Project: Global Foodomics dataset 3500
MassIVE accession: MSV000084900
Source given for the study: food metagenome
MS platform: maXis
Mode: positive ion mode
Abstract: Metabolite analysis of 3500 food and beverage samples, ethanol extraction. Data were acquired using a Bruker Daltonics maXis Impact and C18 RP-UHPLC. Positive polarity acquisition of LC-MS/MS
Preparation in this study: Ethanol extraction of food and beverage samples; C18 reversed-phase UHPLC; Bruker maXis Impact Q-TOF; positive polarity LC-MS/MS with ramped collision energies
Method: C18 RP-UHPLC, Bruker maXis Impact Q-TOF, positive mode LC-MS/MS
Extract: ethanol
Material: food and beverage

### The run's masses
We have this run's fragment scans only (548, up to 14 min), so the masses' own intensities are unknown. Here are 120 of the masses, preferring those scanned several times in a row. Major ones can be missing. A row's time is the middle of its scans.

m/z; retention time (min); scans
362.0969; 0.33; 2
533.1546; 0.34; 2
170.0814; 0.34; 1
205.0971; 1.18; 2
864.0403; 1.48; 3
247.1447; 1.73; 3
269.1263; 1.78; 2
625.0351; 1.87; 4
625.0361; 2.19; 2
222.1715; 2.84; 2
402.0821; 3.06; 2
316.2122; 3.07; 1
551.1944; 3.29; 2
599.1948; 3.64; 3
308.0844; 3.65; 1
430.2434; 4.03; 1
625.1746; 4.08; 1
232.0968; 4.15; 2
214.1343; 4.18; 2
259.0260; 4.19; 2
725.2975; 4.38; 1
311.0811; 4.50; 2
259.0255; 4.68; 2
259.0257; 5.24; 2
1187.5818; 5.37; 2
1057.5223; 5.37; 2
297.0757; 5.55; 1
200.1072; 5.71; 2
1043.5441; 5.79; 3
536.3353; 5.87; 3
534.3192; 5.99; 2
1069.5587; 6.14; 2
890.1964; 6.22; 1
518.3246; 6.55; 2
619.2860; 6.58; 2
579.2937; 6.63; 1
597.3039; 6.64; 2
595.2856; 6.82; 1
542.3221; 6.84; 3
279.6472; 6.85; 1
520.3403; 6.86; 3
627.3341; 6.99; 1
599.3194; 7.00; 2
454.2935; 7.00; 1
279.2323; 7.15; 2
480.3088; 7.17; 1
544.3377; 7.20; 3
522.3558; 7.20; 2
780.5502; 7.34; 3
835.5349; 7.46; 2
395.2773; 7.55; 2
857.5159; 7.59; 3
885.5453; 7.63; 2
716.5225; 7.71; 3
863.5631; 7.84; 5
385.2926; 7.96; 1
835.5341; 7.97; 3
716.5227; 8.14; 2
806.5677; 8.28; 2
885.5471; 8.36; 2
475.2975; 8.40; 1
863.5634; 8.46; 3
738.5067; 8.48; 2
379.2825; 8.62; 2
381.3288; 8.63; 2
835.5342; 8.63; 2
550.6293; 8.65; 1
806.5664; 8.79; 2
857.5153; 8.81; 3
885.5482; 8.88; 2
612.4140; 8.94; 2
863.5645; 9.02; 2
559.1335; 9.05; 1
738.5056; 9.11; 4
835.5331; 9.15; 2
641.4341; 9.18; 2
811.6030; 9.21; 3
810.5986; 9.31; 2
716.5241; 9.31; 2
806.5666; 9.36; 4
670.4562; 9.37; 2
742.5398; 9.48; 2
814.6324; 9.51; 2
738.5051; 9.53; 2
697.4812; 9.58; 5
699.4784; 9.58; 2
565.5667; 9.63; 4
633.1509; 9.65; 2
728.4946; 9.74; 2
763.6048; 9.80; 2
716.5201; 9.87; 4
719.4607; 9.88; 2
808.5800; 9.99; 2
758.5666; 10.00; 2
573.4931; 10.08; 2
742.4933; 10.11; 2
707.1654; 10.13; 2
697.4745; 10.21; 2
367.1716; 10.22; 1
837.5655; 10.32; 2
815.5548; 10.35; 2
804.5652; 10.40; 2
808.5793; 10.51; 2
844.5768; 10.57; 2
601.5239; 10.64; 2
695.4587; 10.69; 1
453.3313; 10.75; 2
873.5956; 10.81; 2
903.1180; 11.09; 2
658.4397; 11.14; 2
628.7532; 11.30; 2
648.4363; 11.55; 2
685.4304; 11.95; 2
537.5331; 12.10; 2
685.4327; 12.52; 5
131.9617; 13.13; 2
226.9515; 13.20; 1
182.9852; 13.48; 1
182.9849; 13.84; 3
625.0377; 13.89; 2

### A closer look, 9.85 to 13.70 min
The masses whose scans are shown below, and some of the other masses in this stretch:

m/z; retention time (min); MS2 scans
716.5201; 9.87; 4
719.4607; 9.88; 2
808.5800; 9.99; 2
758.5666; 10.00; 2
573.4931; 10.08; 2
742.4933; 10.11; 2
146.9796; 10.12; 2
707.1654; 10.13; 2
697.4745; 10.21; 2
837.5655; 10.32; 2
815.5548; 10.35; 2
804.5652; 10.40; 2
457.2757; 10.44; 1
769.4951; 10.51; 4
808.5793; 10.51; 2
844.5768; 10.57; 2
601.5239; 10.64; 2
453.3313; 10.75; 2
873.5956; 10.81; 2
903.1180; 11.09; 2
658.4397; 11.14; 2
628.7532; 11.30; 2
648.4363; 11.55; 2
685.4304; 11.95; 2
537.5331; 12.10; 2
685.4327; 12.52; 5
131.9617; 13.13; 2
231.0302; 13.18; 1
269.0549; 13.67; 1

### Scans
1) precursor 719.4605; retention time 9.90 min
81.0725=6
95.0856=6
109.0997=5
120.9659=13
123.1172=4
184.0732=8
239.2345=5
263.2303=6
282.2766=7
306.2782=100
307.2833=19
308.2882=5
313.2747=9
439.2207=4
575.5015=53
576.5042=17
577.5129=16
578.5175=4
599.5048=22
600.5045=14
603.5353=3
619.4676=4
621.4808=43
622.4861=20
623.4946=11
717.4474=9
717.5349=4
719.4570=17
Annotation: Ion formula probably C39H69NaO8P+.

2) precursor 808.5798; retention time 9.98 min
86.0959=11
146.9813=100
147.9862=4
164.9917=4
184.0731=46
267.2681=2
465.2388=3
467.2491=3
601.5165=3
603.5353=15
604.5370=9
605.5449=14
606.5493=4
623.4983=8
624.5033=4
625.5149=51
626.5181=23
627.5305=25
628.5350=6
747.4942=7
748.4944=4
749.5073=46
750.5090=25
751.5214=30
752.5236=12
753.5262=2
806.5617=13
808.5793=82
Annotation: C44H84NNaO8P+ fits the precursor's mass; [M+Na]+ of C44H84NO8P. Structure not assigned.

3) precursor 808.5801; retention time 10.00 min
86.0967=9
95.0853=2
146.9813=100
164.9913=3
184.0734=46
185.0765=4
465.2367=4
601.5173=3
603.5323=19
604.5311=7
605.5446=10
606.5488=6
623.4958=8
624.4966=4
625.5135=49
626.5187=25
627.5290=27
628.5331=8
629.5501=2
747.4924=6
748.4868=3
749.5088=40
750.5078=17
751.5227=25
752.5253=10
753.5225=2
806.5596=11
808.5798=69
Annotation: Neutral losses: C3H9N to 749.5088. Ion formula probably C46H81NO8P+. The selected precursor is its M+2 isotope peak. (p = 0.67)

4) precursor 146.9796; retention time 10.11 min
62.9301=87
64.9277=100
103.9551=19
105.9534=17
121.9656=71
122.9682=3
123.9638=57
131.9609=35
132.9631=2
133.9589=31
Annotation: Likely inorganic or metal-containing ion. (p = 0.80)

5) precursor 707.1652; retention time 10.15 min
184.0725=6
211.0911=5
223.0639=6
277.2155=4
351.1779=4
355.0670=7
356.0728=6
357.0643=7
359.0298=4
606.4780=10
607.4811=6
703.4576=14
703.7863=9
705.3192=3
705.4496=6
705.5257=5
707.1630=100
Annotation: Likely siloxane background ion. This scan alone may not settle the call. (p = 0.90)

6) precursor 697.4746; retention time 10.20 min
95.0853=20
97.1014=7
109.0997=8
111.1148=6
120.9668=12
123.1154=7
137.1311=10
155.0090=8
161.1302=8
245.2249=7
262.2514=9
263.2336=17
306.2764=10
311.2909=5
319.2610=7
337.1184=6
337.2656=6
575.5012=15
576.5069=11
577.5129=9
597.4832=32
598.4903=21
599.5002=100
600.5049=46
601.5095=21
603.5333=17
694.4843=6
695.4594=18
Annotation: Low-mass fragments fit 97.1014 C7H13+, 95.0853 C7H11+. Formula: undetermined. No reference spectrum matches.

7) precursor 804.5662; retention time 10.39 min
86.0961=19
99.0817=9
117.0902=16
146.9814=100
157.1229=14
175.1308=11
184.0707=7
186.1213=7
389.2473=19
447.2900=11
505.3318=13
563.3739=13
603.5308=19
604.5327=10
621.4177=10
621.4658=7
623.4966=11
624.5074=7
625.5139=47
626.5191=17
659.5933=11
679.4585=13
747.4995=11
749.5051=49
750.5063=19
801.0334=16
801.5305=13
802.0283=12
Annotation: Low-mass fragments fit 157.1229 C9H17O2+, 86.0961 C5H12N+. Formula: undetermined. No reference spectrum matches.

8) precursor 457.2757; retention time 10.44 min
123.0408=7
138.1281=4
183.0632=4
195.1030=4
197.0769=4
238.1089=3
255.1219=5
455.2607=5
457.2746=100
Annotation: Ion formula probably C22H42NaO8+. This scan alone may not settle the call.

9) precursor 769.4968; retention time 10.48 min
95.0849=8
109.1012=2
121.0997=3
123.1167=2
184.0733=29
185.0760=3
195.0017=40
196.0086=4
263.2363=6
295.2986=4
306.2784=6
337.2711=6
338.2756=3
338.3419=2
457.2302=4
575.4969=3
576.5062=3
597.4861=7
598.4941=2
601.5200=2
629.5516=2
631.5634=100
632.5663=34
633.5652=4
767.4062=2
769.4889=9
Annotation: Ion formula probably C40H75NaO10P+. Much of the strong signal is not assigned to this ion.

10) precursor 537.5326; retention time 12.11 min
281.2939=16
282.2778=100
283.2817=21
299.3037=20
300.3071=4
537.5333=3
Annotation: [M+H]+ of C34H68N2O2; a weak lead is N-[2-(hexadecanoylamino)ethyl]hexadecanamide, CCCCCCCCCCCCCCCC(=O)NCCNC(=O)CCCCCCCCCCCCCCC or something close to it. (p = 0.68) Class: Fatty Acyls.

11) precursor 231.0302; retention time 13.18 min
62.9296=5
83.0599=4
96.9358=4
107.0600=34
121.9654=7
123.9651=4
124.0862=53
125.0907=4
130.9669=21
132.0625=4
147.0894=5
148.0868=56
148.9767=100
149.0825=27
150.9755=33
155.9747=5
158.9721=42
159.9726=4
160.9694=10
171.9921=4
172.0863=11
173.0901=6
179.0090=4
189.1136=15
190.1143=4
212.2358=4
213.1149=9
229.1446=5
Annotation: Formula: undetermined. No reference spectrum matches.

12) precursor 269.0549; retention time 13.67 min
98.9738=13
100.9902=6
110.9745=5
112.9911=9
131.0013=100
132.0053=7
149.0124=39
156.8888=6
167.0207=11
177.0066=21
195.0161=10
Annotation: Likely metal adduct ion. (p = 0.70)

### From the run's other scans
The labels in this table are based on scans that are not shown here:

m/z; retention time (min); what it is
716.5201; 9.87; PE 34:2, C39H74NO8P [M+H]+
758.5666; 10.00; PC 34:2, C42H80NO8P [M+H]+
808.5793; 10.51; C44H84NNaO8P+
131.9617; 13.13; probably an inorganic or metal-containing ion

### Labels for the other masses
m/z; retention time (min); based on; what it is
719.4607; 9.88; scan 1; tentatively C39H69NaO8P+
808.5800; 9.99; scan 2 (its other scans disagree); probably C44H84NO8P [M+Na]+
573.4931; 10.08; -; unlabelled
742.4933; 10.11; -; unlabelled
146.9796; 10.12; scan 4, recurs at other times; probably an inorganic or metal-containing ion (perhaps background, or a peak's tail)
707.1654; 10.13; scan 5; probably a siloxane background ion
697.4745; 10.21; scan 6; unlabelled
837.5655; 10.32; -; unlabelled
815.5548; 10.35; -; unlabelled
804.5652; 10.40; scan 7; unlabelled
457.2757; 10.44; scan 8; tentatively C22H42NaO8+
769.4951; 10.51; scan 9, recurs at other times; tentatively C40H75NaO10P+ (the spectrum may be mixed) (perhaps background, or a peak's tail)
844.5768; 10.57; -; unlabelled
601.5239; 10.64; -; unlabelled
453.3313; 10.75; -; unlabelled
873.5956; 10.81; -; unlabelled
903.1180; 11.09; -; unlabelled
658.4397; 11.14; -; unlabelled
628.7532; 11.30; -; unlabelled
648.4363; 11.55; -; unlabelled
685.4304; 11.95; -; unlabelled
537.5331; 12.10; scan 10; tentatively N-[2-(hexadecanoylamino)ethyl]hexadecanamide or an isomer, C34H68N2O2 [M+H]+, usually a lab contaminant
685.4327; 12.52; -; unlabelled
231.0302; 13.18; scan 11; unlabelled
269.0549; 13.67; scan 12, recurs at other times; probably a metal adduct ion (perhaps background, or a peak's tail)